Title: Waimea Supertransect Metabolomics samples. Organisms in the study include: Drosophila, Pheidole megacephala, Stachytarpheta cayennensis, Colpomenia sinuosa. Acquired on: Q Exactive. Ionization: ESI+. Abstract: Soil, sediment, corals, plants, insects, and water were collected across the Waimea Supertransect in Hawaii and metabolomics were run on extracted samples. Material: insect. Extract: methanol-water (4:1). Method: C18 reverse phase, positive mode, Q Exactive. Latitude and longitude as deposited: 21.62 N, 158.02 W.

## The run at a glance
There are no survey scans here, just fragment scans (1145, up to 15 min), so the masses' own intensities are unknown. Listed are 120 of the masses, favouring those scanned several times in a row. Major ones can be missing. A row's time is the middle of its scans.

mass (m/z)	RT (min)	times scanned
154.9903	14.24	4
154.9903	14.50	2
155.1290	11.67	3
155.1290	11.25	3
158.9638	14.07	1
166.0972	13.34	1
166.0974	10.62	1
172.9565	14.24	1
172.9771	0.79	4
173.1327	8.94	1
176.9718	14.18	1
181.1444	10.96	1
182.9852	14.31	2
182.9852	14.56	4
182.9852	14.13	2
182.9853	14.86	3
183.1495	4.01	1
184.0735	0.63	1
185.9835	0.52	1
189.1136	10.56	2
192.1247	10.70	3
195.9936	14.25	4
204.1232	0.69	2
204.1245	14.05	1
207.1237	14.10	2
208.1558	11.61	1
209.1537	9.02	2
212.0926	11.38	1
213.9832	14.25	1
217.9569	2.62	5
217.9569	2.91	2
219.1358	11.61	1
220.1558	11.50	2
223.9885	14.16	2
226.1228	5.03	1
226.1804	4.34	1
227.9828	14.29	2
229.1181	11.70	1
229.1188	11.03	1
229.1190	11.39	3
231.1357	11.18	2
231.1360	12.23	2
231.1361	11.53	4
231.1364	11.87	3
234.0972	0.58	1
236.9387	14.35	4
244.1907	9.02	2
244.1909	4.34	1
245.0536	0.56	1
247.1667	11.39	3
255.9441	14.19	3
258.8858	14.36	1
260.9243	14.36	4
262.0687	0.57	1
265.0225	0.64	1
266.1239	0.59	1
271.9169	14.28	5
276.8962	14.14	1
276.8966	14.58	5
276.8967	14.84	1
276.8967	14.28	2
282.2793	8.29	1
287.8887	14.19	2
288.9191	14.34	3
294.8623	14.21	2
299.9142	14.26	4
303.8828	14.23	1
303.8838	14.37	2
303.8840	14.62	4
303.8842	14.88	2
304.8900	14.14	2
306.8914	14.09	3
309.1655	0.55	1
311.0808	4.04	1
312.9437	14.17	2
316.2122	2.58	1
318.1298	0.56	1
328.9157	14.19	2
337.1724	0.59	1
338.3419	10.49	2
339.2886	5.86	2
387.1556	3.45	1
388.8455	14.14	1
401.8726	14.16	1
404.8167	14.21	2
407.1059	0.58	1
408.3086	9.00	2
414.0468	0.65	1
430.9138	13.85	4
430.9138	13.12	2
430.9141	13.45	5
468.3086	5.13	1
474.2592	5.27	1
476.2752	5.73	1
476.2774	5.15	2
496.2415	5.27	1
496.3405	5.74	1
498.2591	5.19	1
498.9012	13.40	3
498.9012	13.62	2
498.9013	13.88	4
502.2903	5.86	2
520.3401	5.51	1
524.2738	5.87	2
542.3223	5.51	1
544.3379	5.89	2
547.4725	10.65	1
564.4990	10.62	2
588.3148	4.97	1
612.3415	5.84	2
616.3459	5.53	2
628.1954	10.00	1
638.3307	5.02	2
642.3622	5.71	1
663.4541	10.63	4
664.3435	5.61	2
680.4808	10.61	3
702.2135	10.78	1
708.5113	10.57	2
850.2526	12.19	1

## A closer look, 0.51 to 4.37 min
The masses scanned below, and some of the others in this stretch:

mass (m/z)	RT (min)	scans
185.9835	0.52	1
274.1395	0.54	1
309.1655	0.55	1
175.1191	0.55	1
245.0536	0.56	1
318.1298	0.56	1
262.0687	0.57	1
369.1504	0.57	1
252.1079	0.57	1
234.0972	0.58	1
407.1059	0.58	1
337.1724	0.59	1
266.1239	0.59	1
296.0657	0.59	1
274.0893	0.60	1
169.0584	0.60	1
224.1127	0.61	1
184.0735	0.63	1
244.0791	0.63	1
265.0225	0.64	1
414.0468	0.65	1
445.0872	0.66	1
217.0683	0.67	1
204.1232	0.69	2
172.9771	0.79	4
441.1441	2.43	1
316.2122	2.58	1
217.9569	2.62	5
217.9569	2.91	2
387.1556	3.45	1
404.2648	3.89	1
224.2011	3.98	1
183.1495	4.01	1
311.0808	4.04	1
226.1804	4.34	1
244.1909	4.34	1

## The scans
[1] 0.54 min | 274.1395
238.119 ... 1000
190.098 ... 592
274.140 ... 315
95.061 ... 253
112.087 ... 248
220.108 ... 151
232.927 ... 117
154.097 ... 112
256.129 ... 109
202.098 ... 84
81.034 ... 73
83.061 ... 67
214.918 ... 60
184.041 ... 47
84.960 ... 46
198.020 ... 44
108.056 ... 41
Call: C11H20N3O5+; most likely C11H19N3O5 as [M+H]+. No structure assigned. Confidence 0.99.
Chance of each structure for C11H19N3O5 [M+H]+: 0.08 O=CC(NCCc1c[nH]cn1)C(O)C(O)C(O)CO (in silico); 0.05 O=C(CNCCc1cnc[nH]1)C(O)C(O)C(O)CO (in silico); 0.87 something else
Peaks: 274.140: C11H20N3O5+ precursor; 238.119: C11H16N3O3+; 202.098: C11H12N3O+; 190.098: C10H12N3O+; 154.097: C7H12N3O+; 112.087: C5H10N3+; 108.056: C5H6N3+; 95.061: C5H7N2+; 83.061: C4H7N2+; 81.034: C5H5O+

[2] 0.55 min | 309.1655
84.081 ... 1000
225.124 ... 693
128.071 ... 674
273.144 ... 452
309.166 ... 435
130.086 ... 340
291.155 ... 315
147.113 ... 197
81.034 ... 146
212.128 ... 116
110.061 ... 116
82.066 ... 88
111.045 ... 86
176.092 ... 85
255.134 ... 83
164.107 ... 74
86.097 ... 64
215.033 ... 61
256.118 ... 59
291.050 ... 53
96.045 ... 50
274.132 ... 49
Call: [M+H]+ of C12H24N2O7. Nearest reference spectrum fructosyl-lysine, NC(CCCCNCC(=O)C(O)C(O)C(O)CO)C(=O)O; the fit is partial, so an isomer is as likely. Compound class: Organic acids and derivatives / Carboxylic acids and derivatives.
Peaks: 309.166: C12H25N2O7+ precursor; 291.155: C12H23N2O6+; 256.118: C12H18NO5+; 225.124: C11H17N2O3+; 164.107: C10H14NO+; 147.113: C6H15N2O2+; 130.086: C6H12NO2+; 128.071: C6H10NO2+; 111.045: C6H7O2+; 110.061: C6H8NO+; 96.045: C5H6NO+; 86.097: C5H12N+; 84.081: C5H10N+; 82.066: C5H8N+; 81.034: C5H5O+

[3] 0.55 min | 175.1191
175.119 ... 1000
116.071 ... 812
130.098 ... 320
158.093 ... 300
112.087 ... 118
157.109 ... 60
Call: The ion is C6H15N4O2+. Confidence 1.00. Class: Carboxylic acids and derivatives.
Peaks: 175.119: C6H15N4O2+ precursor; 158.093: C6H12N3O2+; 157.109: C6H13N4O+; 130.098: C5H12N3O+; 116.071: C5H10NO2+; 112.087: C5H10N3+

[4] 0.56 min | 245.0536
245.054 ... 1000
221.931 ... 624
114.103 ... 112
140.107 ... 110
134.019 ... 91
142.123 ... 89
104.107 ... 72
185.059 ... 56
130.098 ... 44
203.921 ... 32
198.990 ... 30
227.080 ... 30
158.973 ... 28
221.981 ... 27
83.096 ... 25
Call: No confident formula. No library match.

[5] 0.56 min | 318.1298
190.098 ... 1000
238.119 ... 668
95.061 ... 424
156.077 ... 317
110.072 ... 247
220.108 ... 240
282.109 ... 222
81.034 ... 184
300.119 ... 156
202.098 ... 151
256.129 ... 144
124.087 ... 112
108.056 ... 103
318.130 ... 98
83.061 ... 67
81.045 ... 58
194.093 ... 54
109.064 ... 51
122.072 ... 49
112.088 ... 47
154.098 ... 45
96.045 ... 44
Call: C12H20N3O7+; most likely C12H19N3O7 as [M+H]+. No structure assigned. Confidence 0.99. Class: Carboxylic acids and derivatives.
Chance of each structure for C12H19N3O7 [M+H]+: 0.20 <small>D</small>-Fructose-<small>L</small>-histidine, O=C(O)C(Cc1cnc[nH]1)NCC(=O)C(O)C(O)C(O)CO; 0.12 N-(1-Deoxy-1-fructosyl)histidine, O=C(O)C(Cc1c[nH]cn1)NCC1(O)OC(CO)C(O)C1O; 0.05 O=C(O)C(Cc1cnc[nH]1)NCC1(O)OCC(O)C(O)C1O; 0.63 something else
Peaks: 318.130: C12H20N3O7+ precursor; 300.119: C12H18N3O6+; 282.109: C12H16N3O5+; 256.129: C11H18N3O4+; 238.119: C11H16N3O3+; 220.108: C11H14N3O2+; 202.098: C11H12N3O+; 194.093: C9H12N3O2+; 190.098: C10H12N3O+; 156.077: C6H10N3O2+; 154.098: C7H12N3O+; 124.087: C6H10N3+; 122.072: C6H8N3+; 112.088: C5H10N3+; 110.072: C5H8N3+; 108.056: C5H6N3+; 96.045: C5H6NO+; 95.061: C5H7N2+; 83.061: C4H7N2+; 81.045: C4H5N2+; 81.034: C5H5O+

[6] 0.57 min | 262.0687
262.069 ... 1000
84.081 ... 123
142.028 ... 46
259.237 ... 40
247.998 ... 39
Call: C8H17KNO6+; most likely C8H17NO6 as [M+K]+. No structure assigned. Confidence 0.93. Class: Organooxygen compounds. This ion alone may not settle the call.
Peaks: 262.069: C8H17KNO6+ precursor; 142.028: C4H9KNO2+; 84.081: C5H10N+

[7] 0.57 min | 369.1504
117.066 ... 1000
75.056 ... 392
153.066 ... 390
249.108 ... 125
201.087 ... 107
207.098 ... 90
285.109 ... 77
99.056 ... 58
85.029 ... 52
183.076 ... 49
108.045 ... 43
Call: C13H25N2O10+; most likely C13H24N2O10 as [M+H]+. No structure assigned. Confidence 0.83.
Peaks: 285.109: C12H17N2O6+; 207.098: C7H15N2O5+; 201.087: C8H13N2O4+; 183.076: C8H11N2O3+; 153.066: C7H9N2O2+; 117.066: C4H9N2O2+; 108.045: C6H6NO+; 99.056: C4H7N2O+; 85.029: C4H5O2+; 75.056: C2H7N2O+

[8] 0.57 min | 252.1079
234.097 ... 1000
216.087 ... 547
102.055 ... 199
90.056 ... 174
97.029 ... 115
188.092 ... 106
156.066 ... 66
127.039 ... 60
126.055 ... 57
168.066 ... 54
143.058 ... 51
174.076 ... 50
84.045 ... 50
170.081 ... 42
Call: C9H18NO7+; most likely C9H17NO7 as [M+H]+. No structure assigned. Confidence 0.99. Class: Carboxylic acids and derivatives.
Chance of each structure for C9H17NO7 [M+H]+: 0.21 N-(1-Deoxy-1-fructosyl)alanine, CC(NCC1(O)OC(CO)C(O)C1O)C(=O)O; 0.16 N-(1-deoxy-fructopyranos-1-yl)-alanine betaine, CC(NCC1(O)OCC(O)C(O)C1O)C(=O)O; 0.14 CC(NC(C=O)C(O)C(O)C(O)CO)C(=O)O; 0.04 CC(NCC(=O)C(O)C(O)C(O)CO)C(=O)O; 0.45 something else
Peaks: 234.097: C9H16NO6+; 216.087: C9H14NO5+; 188.092: C8H14NO4+; 174.076: C7H12NO4+; 170.081: C8H12NO3+; 168.066: C8H10NO3+; 156.066: C7H10NO3+; 127.039: C6H7O3+; 126.055: C6H8NO2+; 102.055: C4H8NO2+; 97.029: C5H5O2+; 90.056: C3H8NO2+; 84.045: C4H6NO+

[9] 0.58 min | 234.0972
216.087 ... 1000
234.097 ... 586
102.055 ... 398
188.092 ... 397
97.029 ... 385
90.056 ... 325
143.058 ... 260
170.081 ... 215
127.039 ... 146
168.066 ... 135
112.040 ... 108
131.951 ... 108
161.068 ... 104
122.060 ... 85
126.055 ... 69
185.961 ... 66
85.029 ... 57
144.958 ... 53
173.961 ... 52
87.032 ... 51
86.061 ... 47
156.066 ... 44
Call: Comes out with scan 8, and the two masses fit one molecule, C9H17NO7, as [M+H]+ there and [M+H-H2O]+ here. So this ion is probably C9H16NO6+.
Peaks: 234.097: C9H16NO6+ precursor; 216.087: C9H14NO5+; 188.092: C8H14NO4+; 170.081: C8H12NO3+; 168.066: C8H10NO3+; 156.066: C7H10NO3+; 127.039: C6H7O3+; 126.055: C6H8NO2+; 122.060: C7H8NO+; 112.040: C5H6NO2+; 102.055: C4H8NO2+; 97.029: C5H5O2+; 90.056: C3H8NO2+; 86.061: C4H8NO+; 85.029: C4H5O2+

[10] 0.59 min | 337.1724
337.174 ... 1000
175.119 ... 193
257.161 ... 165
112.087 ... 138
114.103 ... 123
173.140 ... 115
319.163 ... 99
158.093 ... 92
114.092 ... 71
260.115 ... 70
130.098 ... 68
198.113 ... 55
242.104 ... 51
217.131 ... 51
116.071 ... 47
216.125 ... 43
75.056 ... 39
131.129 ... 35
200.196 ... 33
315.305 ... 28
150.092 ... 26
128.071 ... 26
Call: C12H25N4O7+; most likely C12H24N4O7 as [M+H]+. No structure assigned. Confidence 0.94.
Chance of each structure for C12H24N4O7 [M+H]+: 0.17 N2-Fructopyranosylarginine, N=C(N)NCCCC(NCC1(O)OCC(O)C(O)C1O)C(=O)O; 0.08 NC(N)=NCCCC(NC(C=O)C(O)C(O)C(O)CO)C(=O)O (in silico); 0.07 NC(N)=NCCCC(NC1C(O)OC(CO)C(O)C1O)C(=O)O; 0.06 NC(N)=NCCCC(NCC(=O)C(O)C(O)C(O)CO)C(=O)O; 0.62 something else
Peaks: 337.174: C12H25N4O7+ precursor; 319.163: C12H23N4O6+; 217.131: C8H17N4O3+; 198.113: C10H16NO3+; 175.119: C6H15N4O2+; 173.140: C7H17N4O+; 158.093: C6H12N3O2+; 150.092: C9H12NO+; 131.129: C5H15N4+; 130.098: C5H12N3O+; 128.071: C6H10NO2+; 116.071: C5H10NO2+; 114.103: C5H12N3+; 114.092: C6H12NO+; 112.087: C5H10N3+; 75.056: C2H7N2O+

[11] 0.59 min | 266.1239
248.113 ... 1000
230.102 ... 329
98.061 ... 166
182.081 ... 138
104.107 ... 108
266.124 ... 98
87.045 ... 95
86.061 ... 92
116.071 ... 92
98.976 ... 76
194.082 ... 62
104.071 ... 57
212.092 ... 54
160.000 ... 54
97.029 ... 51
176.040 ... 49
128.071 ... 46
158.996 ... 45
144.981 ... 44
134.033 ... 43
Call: C10H20NO7+; most likely C10H19NO7 as [M+H]+. No structure assigned. Confidence 0.97. Class: Carboxylic acids and derivatives.
Chance of each structure for C10H19NO7 [M+H]+: 0.30 1-[(3-carboxypropyl)amino]-1-deoxy-fructofuranose, O=C(O)CCCNCC1(O)OC(CO)C(O)C1O; 0.09 O=C(O)CCCNCC1(O)OCC(O)C(O)C1O; 0.06 O=C(O)CCCNC1C(O)OC(CO)C(O)C1O; 0.04 O=C(O)CCCNCC(=O)C(O)C(O)C(O)CO; 0.03 O=C(O)CCCNCC1OC(O)(CO)C(O)C1O; 0.48 something else
Peaks: 266.124: C10H20NO7+ precursor; 248.113: C10H18NO6+; 230.102: C10H16NO5+; 212.092: C10H14NO4+; 194.082: C10H12NO3+; 182.081: C9H12NO3+; 128.071: C6H10NO2+; 116.071: C5H10NO2+; 104.107: C5H14NO+; 104.071: C4H10NO2+; 98.061: C5H8NO+; 97.029: C5H5O2+; 87.045: C4H7O2+; 86.061: C4H8NO+

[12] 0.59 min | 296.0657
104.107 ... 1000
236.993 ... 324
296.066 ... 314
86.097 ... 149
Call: Best structure, with high confidence: Glycero-3-phosphocholine, C[N+](C)(C)CCOP(=O)([O-])OCC(O)CO (C8H20NO6P, [M+K]+). Confidence 0.95. Class: Glycerophospholipids.
Chance of each structure for C8H20NO6P [M+K]+: 0.95 Glycero-3-phosphocholine, C[N+](C)(C)CCOP(=O)([O-])OCC(O)CO; 0.05 something else
Peaks: 296.066: C8H20KNO6P+ precursor; 236.993: C5H11KO6P+ from *CCOP(=O)([O-])OCC(O)CO; 104.107: C5H14NO+ choline; 86.097: C5H12N+

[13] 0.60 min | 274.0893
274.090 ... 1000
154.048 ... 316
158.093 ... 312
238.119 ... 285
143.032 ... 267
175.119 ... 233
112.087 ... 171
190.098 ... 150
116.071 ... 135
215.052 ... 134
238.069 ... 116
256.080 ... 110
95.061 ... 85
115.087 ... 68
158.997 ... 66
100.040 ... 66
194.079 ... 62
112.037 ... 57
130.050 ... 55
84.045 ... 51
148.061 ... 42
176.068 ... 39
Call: Appears at about the same time as scan 8, and together they fit one molecule, C9H17NO7, as [M+H]+ there and [M+Na]+ here. Tentatively CC(NC(C=O)C(O)C(O)C(O)CO)C(=O)O (C9H17NO7, [M+Na]+).

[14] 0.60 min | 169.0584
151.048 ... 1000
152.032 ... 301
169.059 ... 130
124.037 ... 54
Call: Best structure, with high confidence: Glutamine, NC(=O)CCC(N)C(=O)O (C5H10N2O3, [M+Na]+). Confidence 0.93. Class: Carboxylic acids and derivatives.
Chance of each structure for C5H10N2O3 [M+Na]+: 0.93 Glutamine, NC(=O)CCC(N)C(=O)O; 0.07 something else
Peaks: 169.059: C5H10N2NaO3+ precursor; 152.032: C5H7NNaO3+; 151.048: C5H8N2NaO2+; 124.037: C4H7NNaO2+

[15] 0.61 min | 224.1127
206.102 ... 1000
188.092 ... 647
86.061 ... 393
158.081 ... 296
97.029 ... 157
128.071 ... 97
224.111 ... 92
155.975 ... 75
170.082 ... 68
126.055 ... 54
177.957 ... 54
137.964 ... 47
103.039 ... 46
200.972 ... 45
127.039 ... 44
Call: Elutes with scan 6, and together they fit one molecule, C8H17NO6, as [M+K]+ there and [M+H]+ here. The ion is then C8H18NO6+.
Peaks: 224.111: C8H18NO6+ precursor; 206.102: C8H16NO5+; 188.092: C8H14NO4+; 170.082: C8H12NO3+; 158.081: C7H12NO3+; 128.071: C6H10NO2+; 127.039: C6H7O3+; 126.055: C6H8NO2+; 103.039: C4H7O3+; 97.029: C5H5O2+; 86.061: C4H8NO+

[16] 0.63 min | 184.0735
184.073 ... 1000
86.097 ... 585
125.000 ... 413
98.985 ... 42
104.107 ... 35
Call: Best structure, with high confidence: Phosphocholine, C[N+](C)(C)CCOP(=O)([O-])O (C5H15NO4P, [M]+). Confidence 0.96.
Chance of each structure for C5H14NO4P [M]+: 0.96 Phosphocholine, C[N+](C)(C)CCOP(=O)([O-])O; 0.04 something else
Peaks: 184.073: C5H15NO4P+ precursor; 125.000: C2H6O4P+; 104.107: C5H14NO+ choline; 98.985: H4O4P+; 86.097: C5H12N+

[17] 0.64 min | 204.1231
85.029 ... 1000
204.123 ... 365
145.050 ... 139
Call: The ion is C9H18NO4+. Confidence 1.00. Class: Carboxylic acids and derivatives.
Peaks: 204.123: C9H18NO4+ precursor; 145.050: C6H9O4+; 85.029: C4H5O2+

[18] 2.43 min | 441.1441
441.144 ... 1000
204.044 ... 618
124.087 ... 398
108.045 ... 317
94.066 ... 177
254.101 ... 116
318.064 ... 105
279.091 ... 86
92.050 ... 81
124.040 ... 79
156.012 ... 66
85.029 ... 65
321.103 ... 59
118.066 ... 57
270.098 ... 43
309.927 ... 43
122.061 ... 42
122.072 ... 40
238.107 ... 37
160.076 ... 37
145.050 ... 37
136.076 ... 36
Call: [M+H]+ of C18H24N4O7S, probably Cc1cc(C)nc(NS(=O)(=O)c2ccc(NC3OC(CO)C(O)C(O)C3O)cc2)n1. Confidence 0.72. Class: Benzene and substituted derivatives.
Chance of each structure for C18H24N4O7S [M+H]+: 0.72 Cc1cc(C)nc(NS(=O)(=O)c2ccc(NC3OC(CO)C(O)C(O)C3O)cc2)n1; 0.28 something else
Peaks: 441.144: C18H25N4O7S+ precursor; 321.103: C14H17N4O3S+; 318.064: C10H14N4O6S+•; 270.098: C12H16NO6+; 254.101: C16H16NS+; 160.076: C10H10NO+; 156.012: C6H6NO2S+; 145.050: C6H9O4+; 136.076: C8H10NO+; 124.087: C6H10N3+ from *Nc1nc(C)cc(C)n1; 124.040: C6H6NO2+; 122.072: C6H8N3+ from *Nc1nc(C)cc(C)n1; 122.061: C7H8NO+; 118.066: C8H8N+; 108.045: C6H6NO+; 94.066: C6H8N+; 92.050: C6H6N+; 85.029: C4H5O2+

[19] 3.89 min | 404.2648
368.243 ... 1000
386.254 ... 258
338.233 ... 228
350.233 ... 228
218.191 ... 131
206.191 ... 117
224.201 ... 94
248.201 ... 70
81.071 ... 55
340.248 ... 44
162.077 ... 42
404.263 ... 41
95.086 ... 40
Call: C20H38NO7+; most likely C20H37NO7 as [M+H]+. No structure assigned. Confidence 0.91.
Peaks: 404.263: C20H38NO7+ precursor; 386.254: C20H36NO6+; 368.243: C20H34NO5+; 350.233: C20H32NO4+; 338.233: C19H32NO4+; 224.201: C14H26NO+; 218.191: C15H24N+; 206.191: C14H24N+; 162.077: C6H12NO4+; 95.086: C7H11+; 81.071: C6H9+

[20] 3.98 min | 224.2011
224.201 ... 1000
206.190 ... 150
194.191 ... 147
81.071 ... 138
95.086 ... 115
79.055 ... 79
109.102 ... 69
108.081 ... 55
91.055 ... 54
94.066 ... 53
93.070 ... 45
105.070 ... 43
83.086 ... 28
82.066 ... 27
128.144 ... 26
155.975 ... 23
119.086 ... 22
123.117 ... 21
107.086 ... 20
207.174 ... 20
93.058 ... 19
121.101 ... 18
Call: The ion is C14H26NO+. Confidence 0.97.
Peaks: 224.201: C14H26NO+ precursor; 207.174: C14H23O+; 206.190: C14H24N+; 194.191: C13H24N+; 128.144: C8H18N+; 123.117: C9H15+; 121.101: C9H13+; 119.086: C9H11+; 109.102: C8H13+; 108.081: C7H10N+; 107.086: C8H11+; 105.070: C8H9+; 95.086: C7H11+; 94.066: C6H8N+; 93.070: C7H9+; 93.058: C6H7N+•; 91.055: C7H7+; 83.086: C6H11+; 82.066: C5H8N+; 81.071: C6H9+; 79.055: C6H7+

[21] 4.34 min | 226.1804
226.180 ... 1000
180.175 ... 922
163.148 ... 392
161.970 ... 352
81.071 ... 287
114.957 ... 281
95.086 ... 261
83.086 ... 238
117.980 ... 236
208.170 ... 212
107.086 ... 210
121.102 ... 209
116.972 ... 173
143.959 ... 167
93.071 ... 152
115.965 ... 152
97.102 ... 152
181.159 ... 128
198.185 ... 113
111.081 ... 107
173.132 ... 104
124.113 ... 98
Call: The ion is C13H24NO2+. Confidence 1.00.
Chance of each structure: 0.09 13-amino-13-oxotridecanoic acid, NC(=O)CCCCCCCCCCCC(=O)O as [M+H-H2O]+ (in silico); 0.05 azacyclotetradecane-2,14-dione, O=C1CCCCCCCCCCCC(=O)N1 as [M+H]+; 0.86 something else
Peaks: 226.180: C13H24NO2+ precursor; 208.170: C13H22NO+; 181.159: C12H21O+; 180.175: C12H22N+; 163.148: C12H19+; 124.113: C8H14N+; 121.102: C9H13+; 111.081: C7H11O+; 107.086: C8H11+; 97.102: C7H13+; 95.086: C7H11+; 93.071: C7H9+; 83.086: C6H11+; 81.071: C6H9+

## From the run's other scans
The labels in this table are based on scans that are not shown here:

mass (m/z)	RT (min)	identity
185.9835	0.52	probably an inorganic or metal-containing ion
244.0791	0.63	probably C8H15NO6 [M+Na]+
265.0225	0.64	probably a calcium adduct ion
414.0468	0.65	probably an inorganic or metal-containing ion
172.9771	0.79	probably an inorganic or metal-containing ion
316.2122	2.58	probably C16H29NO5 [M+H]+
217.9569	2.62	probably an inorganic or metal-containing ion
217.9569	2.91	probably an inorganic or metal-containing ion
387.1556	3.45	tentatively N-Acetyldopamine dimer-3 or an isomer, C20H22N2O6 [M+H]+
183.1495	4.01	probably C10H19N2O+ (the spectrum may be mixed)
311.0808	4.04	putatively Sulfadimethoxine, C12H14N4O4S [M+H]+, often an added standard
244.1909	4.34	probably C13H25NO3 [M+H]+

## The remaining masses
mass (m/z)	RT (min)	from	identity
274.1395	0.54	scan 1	probably C11H19N3O5 [M+H]+
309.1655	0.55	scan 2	tentatively fructosyl-lysine or an isomer, C12H24N2O7 [M+H]+
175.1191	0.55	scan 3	C6H15N4O2+
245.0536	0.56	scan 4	no label
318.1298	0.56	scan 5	probably C12H19N3O7 [M+H]+
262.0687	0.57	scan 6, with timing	probably [M+K]+ of the molecule that gives 224.1127 (C8H17NO6)
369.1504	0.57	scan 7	probably C13H24N2O10 [M+H]+
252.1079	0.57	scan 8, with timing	probably [M+H]+ of the molecule that gives 274.0893 (tentatively CC(NC(C=O)C(O)C(O)C(O)CO)C(=O)O)
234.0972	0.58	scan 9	C9H16NO6+
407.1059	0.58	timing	probably [M+K]+ of the molecule that gives 369.1504 (C13H24N2O10)
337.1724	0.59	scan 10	probably C12H24N4O7 [M+H]+
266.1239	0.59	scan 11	probably C10H19NO7 [M+H]+
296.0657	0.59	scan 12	Glycero-3-phosphocholine, C8H20NO6P [M+K]+
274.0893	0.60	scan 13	tentatively CC(NC(C=O)C(O)C(O)C(O)CO)C(=O)O, C9H17NO7 [M+Na]+
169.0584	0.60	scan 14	Glutamine, C5H10N2O3 [M+Na]+
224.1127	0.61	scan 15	probably C8H17NO6 [M+H]+
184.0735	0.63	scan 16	Phosphocholine, C5H15NO4P [M]+
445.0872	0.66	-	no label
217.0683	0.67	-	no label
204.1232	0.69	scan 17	C9H18NO4+
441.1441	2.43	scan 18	likely Cc1cc(C)nc(NS(=O)(=O)c2ccc(NC3OC(CO)C(O)C(O)C3O)cc2)n1, C18H24N4O7S [M+H]+
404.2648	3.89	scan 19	probably C20H37NO7 [M+H]+
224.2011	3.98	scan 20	C14H26NO+
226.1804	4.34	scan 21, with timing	probably [M+H-H2O]+ of the molecule that gives 244.1909 (C13H25NO3)

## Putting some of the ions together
- At 0.57 min, 2 masses probably come from one molecule, C13H24N2O10: 369.1504 [M+H]+ and 407.1059 [M+K]+.
- At 0.60 min, 2 masses probably come from one molecule, tentatively CC(NC(C=O)C(O)C(O)C(O)CO)C(=O)O (C9H17NO7): 274.0893 [M+Na]+ and 252.1079 [M+H]+.
- At 0.61 min, 2 masses probably come from one molecule, C8H17NO6: 224.1127 [M+H]+ and 262.0687 [M+K]+.
- At 4.34 min, 2 masses probably come from one molecule, C13H25NO3: 244.1909 [M+H]+ and 226.1804 [M+H-H2O]+.